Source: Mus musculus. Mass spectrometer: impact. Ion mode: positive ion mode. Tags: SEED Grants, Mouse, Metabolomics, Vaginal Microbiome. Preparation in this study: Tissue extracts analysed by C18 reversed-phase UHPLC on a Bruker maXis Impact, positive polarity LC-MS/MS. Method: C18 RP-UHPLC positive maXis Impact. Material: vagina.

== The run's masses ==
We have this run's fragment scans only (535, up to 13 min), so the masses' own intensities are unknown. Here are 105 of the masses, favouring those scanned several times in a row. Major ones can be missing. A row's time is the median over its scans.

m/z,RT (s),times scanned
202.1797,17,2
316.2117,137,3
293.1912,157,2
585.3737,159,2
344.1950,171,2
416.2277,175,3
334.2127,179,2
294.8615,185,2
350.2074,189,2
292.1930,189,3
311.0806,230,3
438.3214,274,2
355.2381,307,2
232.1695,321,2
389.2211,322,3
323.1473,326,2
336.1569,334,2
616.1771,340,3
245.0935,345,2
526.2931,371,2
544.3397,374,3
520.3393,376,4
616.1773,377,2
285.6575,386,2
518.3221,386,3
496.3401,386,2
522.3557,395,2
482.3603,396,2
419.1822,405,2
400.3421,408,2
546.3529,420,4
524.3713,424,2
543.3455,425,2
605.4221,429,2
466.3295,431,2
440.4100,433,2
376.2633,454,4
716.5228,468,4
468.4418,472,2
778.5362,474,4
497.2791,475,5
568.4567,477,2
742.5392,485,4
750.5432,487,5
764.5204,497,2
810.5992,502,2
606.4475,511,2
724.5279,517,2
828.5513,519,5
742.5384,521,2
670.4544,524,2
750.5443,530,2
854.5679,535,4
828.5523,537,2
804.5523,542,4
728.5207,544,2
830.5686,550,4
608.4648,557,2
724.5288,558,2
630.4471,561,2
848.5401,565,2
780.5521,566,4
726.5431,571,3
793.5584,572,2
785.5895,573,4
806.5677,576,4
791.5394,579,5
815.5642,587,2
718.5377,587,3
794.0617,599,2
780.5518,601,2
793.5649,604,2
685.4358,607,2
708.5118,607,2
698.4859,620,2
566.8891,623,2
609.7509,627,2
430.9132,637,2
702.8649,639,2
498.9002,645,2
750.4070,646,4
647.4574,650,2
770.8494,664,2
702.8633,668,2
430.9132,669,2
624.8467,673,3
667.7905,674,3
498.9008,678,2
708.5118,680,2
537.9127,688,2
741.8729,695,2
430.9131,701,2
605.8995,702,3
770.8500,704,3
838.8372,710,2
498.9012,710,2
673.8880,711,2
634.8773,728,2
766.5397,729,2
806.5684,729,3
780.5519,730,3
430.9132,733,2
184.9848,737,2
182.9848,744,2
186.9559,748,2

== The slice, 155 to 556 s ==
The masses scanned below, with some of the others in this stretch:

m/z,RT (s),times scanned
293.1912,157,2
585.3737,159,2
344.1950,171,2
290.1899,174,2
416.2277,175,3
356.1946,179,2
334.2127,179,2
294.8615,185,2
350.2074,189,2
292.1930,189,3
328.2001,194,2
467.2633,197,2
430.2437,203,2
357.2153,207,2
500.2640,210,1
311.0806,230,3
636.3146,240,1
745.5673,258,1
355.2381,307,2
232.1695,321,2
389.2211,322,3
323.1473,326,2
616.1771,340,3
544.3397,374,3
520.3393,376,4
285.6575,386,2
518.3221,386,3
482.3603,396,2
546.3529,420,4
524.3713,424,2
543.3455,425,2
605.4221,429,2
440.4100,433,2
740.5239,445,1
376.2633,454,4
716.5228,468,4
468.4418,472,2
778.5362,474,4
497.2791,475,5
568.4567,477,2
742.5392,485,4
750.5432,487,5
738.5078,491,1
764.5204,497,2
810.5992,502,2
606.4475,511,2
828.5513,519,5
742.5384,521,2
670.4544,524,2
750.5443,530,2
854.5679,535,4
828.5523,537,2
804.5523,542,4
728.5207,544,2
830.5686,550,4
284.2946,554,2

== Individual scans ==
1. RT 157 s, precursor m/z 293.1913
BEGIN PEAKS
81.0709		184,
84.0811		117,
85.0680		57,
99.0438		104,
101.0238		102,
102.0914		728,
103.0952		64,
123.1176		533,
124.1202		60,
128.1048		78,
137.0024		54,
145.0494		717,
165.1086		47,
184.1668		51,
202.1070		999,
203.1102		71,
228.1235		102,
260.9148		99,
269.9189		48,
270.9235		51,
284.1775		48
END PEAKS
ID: Low-mass fragments fit 102.0914 C5H12NO+, 84.0811 C5H10N+. Formula: undetermined. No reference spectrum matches.

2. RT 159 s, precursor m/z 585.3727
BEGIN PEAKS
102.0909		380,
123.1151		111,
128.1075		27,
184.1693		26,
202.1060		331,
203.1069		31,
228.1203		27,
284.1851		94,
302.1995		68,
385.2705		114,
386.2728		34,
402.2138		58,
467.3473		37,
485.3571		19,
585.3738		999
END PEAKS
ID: C30H53N2O9+; most likely C30H52N2O9 as [M+H]+. No structure assigned.
Assigned peaks: 102.0909 C5H12NO+; 128.1075 C7H14NO+; 184.1693 C11H22NO+; 202.1060 C9H16NO4+; 284.1851 C15H26NO4+; 302.1995 C18H26N2O2+•; 385.2705 C20H37N2O5+; 467.3473 C26H47N2O5+; 485.3571 C26H49N2O6+; 585.3738 C30H53N2O9+ (precursor)

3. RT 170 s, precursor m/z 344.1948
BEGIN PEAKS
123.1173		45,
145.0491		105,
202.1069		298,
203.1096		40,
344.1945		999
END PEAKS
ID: Tentative composition C17H27N3NaO3+. This ion alone may not settle the call.
Assigned peaks: 123.1173 C9H15+; 145.0491 C7H8NNaO+•; 202.1069 C10H15N2NaO+•; 344.1945 C17H27N3NaO3+ (precursor)

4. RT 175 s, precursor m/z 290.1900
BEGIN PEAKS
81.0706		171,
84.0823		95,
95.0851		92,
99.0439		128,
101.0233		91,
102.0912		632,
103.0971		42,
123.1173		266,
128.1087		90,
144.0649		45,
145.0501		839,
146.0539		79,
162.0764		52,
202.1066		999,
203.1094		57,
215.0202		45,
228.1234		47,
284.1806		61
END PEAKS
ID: Low-mass fragments fit 102.0912 C5H12NO+, 99.0439 C5H7O2+, 95.0851 C7H11+. Formula: undetermined. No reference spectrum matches.

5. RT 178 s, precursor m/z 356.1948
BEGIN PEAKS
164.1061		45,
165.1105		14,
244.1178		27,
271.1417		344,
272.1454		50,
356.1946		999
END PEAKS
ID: C18H27N3NaO3+; most likely C18H27N3O3 as [M+Na]+. No structure assigned. This ion alone may not settle the call.
Assigned peaks: 164.1061 C10H14NO+; 271.1417 C14H20N2NaO2+ (C4H7NO lost); 356.1946 C18H27N3NaO3+ (precursor)

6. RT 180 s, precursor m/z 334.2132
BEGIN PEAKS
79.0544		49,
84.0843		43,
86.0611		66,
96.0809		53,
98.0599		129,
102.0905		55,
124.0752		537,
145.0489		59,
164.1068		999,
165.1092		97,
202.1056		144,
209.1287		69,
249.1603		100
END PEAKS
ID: Elutes with scan 5, and the two masses fit one molecule, C18H27N3O3, as [M+Na]+ there and [M+H]+ here. So this ion is probably C18H28N3O3+.
Possible structures for C18H27N3O3 [M+H]+ (probability): O=C1CCCN1C=CCC(CCN1CCCC1=O)N1CCCC1=O (in silico) 0.07; O=C1CCCN1C1CC(N2CCCC2=O)CC(N2CCCC2=O)C1 (in silico) 0.03; other 0.90
Assigned peaks: 79.0544 C6H7+; 96.0809 C6H10N+; 98.0599 C5H8NO+; 102.0905 C5H12NO+; 124.0752 C7H10NO+; 164.1068 C10H14NO+; 209.1287 C11H17N2O2+; 249.1603 C14H21N2O2+ (C4H7NO lost)

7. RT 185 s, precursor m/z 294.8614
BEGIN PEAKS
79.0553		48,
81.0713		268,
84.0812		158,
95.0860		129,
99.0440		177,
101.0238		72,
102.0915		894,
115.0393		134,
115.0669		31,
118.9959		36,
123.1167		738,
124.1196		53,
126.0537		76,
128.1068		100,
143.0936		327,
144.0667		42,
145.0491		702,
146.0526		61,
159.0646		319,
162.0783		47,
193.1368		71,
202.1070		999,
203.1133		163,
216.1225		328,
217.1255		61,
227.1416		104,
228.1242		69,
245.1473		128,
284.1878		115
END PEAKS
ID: Low-mass fragments fit 84.0812 C5H10N+. Possible markers: 84.0812 (lysine or pipecolate immonium). Formula: undetermined. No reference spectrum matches.

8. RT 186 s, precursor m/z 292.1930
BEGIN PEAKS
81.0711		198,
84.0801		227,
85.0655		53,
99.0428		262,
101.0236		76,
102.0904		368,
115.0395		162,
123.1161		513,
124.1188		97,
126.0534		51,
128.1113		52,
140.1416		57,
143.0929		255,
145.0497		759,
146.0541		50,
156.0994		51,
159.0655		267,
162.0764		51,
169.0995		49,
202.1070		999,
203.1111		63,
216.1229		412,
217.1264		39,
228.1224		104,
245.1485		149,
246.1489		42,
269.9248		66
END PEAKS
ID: Low-mass fragments fit 84.0801 C5H10N+. Possible markers: 84.0801 (lysine or pipecolate immonium). Formula: undetermined. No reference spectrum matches.

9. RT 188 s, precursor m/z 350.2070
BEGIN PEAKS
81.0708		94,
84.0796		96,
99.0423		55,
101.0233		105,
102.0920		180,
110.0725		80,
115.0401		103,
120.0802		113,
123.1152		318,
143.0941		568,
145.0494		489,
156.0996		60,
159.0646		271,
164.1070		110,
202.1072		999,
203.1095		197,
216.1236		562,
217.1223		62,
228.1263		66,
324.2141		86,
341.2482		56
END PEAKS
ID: C18H28N3O4+; most likely C18H27N3O4 as [M+H]+. No structure assigned. A better scan would help confirm this.
Possible structures for C18H27N3O4 [M+H]+ (probability): Leu-Ala-Phe, CC(C)CC(N)C(=O)NC(C)C(=O)NC(Cc1ccccc1)C(=O)O 0.06; Phe-Ala-Ile, CCC(C)C(NC(=O)C(C)NC(=O)C(N)Cc1ccccc1)C(=O)O 0.06; Phe-Ile-Ala, CCC(C)C(NC(=O)C(N)Cc1ccccc1)C(=O)NC(C)C(=O)O 0.04; Ala-Phe-Leu, CC(C)CC(NC(=O)C(Cc1ccccc1)NC(=O)C(C)N)C(=O)O 0.04; Phe-Leu-Ala, CC(C)CC(NC(=O)C(N)Cc1ccccc1)C(=O)NC(C)C(=O)O 0.04; other 0.76
Assigned peaks: 84.0796 C5H10N+; 101.0233 C4H5O3+; 102.0920 C5H12NO+; 120.0802 C8H10N+; 145.0494 C6H9O4+; 159.0646 C7H11O4+; 164.1070 C10H14NO+; 202.1072 C9H16NO4+; 217.1223 C14H17O2+

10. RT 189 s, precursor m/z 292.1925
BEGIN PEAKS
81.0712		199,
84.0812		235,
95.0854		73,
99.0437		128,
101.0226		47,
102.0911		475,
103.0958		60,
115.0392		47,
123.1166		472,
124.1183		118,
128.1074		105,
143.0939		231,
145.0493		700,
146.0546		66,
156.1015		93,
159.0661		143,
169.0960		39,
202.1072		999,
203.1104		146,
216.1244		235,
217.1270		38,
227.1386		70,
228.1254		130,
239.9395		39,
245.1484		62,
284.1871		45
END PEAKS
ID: Low-mass fragments fit 128.1074 C7H14NO+, 102.0911 C5H12NO+, 95.0854 C7H11+, 84.0812 C5H10N+. Possible markers: 84.0812 (lysine or pipecolate immonium). Formula: undetermined. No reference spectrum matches.

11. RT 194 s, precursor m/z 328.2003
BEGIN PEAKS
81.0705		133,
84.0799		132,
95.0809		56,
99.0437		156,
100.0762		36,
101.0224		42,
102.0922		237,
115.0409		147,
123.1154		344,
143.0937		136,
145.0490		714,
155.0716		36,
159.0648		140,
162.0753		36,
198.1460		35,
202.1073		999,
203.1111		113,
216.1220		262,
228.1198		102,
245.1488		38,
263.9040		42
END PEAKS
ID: Low-mass fragments fit 99.0437 C5H7O2+, 84.0799 C5H10N+. Formula: undetermined. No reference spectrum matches.

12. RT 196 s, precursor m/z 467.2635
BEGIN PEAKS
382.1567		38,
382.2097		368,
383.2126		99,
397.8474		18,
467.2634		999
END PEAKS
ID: C24H36N4NaO4+; most likely C24H36N4O4 as [M+Na]+. No structure assigned. A better scan would help confirm this.
Possible structures for C24H36N4O4 [M+Na]+ (probability): CC(C)NC(=O)N1CCC(CC(=O)O)C(CCN2CC3CC(C2)c2cccc(=O)n2C3)C1 0.10; CCCNC(=O)N(C)CC1Oc2ncc(C3=CCCC3)cc2C(=O)N(C(C)CO)CC1C 0.04; other 0.86
Assigned peaks: 382.2097 C20H29N3NaO3+ (C4H7NO lost); 467.2634 C24H36N4NaO4+ (precursor)

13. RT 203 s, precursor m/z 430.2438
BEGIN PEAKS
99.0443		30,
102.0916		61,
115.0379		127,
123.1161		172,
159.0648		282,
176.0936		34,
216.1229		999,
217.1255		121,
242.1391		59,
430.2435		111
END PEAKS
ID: Likely COC(=O)CCC(=O)OCCN1C(C)(C)CC(OC(=O)CCC(=O)OC)CC1(C)C (C21H35NO8, [M+H]+). Likely class: Carboxylic acids and derivatives.
Possible structures for C21H35NO8 [M+H]+ (probability): COC(=O)CCC(=O)OCCN1C(C)(C)CC(OC(=O)CCC(=O)OC)CC1(C)C 0.78; other 0.22
Assigned peaks: 102.0916 C5H12NO+; 115.0379 C5H7O3+ from *C(=O)CCC(=O)OC; 123.1161 C9H15+; 159.0648 C7H11O4+ from *CCOC(=O)CCC(=O)OC; 216.1229 C10H18NO4+; 242.1391 C12H20NO4+; 430.2435 C21H36NO8+ (precursor)

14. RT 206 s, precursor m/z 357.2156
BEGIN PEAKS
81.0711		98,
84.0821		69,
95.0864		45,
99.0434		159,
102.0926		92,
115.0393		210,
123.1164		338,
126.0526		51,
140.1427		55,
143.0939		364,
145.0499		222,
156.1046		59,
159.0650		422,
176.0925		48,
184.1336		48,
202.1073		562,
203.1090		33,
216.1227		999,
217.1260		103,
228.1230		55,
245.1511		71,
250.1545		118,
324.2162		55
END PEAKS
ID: Reads as magnesium adduct ion (MgC17H34N2O2Cl+).

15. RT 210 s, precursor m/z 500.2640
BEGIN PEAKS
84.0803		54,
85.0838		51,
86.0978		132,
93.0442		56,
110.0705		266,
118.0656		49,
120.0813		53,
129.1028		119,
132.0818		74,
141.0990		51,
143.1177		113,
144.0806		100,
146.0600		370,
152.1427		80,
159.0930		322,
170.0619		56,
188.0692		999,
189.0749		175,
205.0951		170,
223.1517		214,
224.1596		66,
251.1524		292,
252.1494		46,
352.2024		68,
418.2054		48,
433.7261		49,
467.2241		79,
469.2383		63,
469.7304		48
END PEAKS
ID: Low-mass fragments fit 152.1427 C10H18N+, 144.0806 C10H10N+, 143.1177 C7H15N2O+, 110.0705 C5H8N3+, 93.0442 C5H5N2+, 84.0803 C5H10N+. Possible markers: 110.0705 (histidine immonium). Formula: undetermined. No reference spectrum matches.

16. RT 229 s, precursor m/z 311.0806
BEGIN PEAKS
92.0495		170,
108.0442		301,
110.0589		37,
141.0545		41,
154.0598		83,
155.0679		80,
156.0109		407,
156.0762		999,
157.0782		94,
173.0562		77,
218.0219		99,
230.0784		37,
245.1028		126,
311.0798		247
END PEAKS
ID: Likely Sulfadimethoxine, COc1cc(NS(=O)(=O)c2ccc(N)cc2)nc(OC)n1 (C12H14N4O4S, [M+H]+). Likely class: Benzene and substituted derivatives.
Possible structures for C12H14N4O4S [M+H]+ (probability): Sulfadimethoxine, COc1cc(NS(=O)(=O)c2ccc(N)cc2)nc(OC)n1 0.79; sulphamoprine, COc1cc(OC)nc(NS(=O)(=O)c2ccc(N)cc2)n1 0.09; Sulfadoxine, COc1ncnc(NS(=O)(=O)c2ccc(N)cc2)c1OC 0.05; other 0.07
Assigned peaks: 92.0495 C6H6N+ from *c1ccc(N)cc1; 108.0442 C6H6NO+; 141.0545 C7H9O3+; 156.0109 C6H6NO2S+ from *S(=O)(=O)c1ccc(N)cc1; 156.0762 C6H10N3O2+ from *Nc1cc(OC)nc(OC)n1; 173.0562 C6H9N2O4+; 218.0219 C6H8N3O4S+ from *S(=O)(=O)Nc1cc(OC)nc(OC)n1; 245.1028 C12H13N4O2+ (H2O2S lost); 311.0798 C12H15N4O4S+ (precursor)

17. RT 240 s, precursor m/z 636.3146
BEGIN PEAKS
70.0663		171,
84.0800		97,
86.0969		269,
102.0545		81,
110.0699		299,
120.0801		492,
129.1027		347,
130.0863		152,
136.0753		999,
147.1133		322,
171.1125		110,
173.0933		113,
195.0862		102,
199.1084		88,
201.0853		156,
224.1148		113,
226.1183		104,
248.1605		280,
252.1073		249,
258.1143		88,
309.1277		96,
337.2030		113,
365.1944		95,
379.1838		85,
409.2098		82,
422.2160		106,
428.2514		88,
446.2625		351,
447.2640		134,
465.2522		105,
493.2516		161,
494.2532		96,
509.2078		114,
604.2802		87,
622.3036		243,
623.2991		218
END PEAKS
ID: Low-mass fragments fit 171.1125 C8H15N2O2+, 136.0753 C8H10NO+, 130.0863 C6H12NO2+, 120.0801 C8H10N+, 102.0545 C4H8NO2+, 84.0800 C5H10N+. Possible markers: 136.0753 (tyrosine immonium), 120.0801 (phenylalanine immonium). Formula: undetermined. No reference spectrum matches.

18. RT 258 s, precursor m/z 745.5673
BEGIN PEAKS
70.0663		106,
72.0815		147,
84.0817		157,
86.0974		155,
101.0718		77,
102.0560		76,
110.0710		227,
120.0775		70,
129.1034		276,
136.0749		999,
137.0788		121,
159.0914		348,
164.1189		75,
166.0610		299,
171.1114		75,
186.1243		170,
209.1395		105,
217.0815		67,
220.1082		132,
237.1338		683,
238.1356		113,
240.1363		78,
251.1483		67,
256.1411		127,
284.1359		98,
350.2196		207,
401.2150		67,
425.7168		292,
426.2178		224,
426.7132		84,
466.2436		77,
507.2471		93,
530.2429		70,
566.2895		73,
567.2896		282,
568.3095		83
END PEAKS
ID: Low-mass fragments fit 159.0914 C10H11N2+, 110.0710 C5H8N3+. Possible markers: 159.0914 (tryptophan immonium), 110.0710 (histidine immonium). Formula: undetermined. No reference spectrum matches.

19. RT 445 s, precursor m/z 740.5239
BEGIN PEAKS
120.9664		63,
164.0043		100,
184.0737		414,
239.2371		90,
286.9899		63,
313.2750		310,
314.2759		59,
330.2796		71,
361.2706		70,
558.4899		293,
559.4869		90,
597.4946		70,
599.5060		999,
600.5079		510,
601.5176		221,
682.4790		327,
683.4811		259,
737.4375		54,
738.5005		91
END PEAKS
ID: Composition C41H75NO8P+; not identified further. Likely class: Glycerophospholipids.
Assigned peaks: 239.2371 C16H31O+; 313.2750 C22H35N+•; 330.2796 C22H36NO+; 559.4869 C40H63O+; 600.5079 C35H71NO4P+; 601.5176 C39H69O4+; 682.4790 C38H69NO7P+ (C3H6O lost)

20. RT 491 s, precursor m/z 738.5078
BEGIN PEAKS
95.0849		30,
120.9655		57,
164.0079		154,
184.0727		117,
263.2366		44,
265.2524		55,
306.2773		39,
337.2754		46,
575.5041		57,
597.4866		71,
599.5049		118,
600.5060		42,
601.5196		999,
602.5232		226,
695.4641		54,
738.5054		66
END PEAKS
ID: Tentative composition C39H74NNaO8P+. Likely class: Glycerophospholipids.
Assigned peaks: 164.0079 C2H8NNaO4P+; 263.2366 C18H31O+; 265.2524 C18H33O+; 575.5041 C37H67O4+; 738.5054 C39H74NNaO8P+ (precursor)

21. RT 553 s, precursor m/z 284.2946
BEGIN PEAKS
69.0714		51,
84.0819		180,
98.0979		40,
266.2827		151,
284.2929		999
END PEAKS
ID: C18H38NO+; most likely C18H37NO as [M+H]+. No structure assigned.

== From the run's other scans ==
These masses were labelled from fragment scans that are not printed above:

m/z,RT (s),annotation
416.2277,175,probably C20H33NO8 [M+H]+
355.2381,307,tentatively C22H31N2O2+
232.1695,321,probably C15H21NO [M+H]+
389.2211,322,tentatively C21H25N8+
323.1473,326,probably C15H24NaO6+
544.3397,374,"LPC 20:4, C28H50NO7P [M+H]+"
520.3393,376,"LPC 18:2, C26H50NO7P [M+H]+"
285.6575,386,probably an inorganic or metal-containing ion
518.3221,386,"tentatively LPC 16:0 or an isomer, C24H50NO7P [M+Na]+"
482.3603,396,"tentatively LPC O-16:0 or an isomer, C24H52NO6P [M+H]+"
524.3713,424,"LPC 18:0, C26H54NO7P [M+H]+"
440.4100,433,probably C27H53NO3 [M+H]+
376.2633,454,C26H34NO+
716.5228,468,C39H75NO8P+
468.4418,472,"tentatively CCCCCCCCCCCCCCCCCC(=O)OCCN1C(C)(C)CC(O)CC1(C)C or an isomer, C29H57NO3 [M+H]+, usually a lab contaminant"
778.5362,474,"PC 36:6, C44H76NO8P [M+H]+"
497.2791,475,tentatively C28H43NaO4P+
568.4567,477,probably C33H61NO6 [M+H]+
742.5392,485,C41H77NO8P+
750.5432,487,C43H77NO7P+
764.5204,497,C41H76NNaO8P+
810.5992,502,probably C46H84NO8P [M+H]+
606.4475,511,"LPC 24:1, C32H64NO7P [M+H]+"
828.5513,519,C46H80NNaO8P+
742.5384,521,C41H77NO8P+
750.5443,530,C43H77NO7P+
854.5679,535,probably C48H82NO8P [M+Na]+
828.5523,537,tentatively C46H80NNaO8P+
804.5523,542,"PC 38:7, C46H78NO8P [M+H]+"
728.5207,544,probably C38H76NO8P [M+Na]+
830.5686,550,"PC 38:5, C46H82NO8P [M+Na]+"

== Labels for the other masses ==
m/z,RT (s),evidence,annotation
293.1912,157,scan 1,unassigned
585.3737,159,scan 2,probably C30H52N2O9 [M+H]+
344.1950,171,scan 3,tentatively C17H27N3NaO3+
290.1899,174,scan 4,unassigned
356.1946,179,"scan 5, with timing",probably [M+Na]+ of the molecule that gives 334.2127 (C18H27N3O3)
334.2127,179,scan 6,probably C18H27N3O3 [M+H]+
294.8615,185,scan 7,unassigned
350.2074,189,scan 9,probably C18H27N3O4 [M+H]+
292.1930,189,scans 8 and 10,unassigned
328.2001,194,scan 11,unassigned
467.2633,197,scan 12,probably C24H36N4O4 [M+Na]+
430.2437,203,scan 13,"likely COC(=O)CCC(=O)OCCN1C(C)(C)CC(OC(=O)CCC(=O)OC)CC1(C)C, C21H35NO8 [M+H]+, usually a lab contaminant"
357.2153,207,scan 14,probably a magnesium adduct ion
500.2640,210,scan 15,unassigned
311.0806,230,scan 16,"likely Sulfadimethoxine, C12H14N4O4S [M+H]+, often an added standard"
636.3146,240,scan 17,unassigned
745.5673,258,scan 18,unassigned
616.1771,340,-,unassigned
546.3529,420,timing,probably [M+Na]+ of the molecule that gives 524.3713 (LPC 18:0)
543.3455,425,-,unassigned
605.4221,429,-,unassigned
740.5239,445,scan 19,C41H75NO8P+
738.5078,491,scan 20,tentatively C39H74NNaO8P+
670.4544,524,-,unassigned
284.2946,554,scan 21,probably C18H37NO [M+H]+

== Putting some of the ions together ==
- At 179 s, 2 masses probably come from one molecule, C18H27N3O3: 334.2127 [M+H]+ and 356.1946 [M+Na]+.
- At 424 s, 2 masses probably come from one molecule, LPC 18:0 (C26H54NO7P): 524.3713 [M+H]+ and 546.3529 [M+Na]+.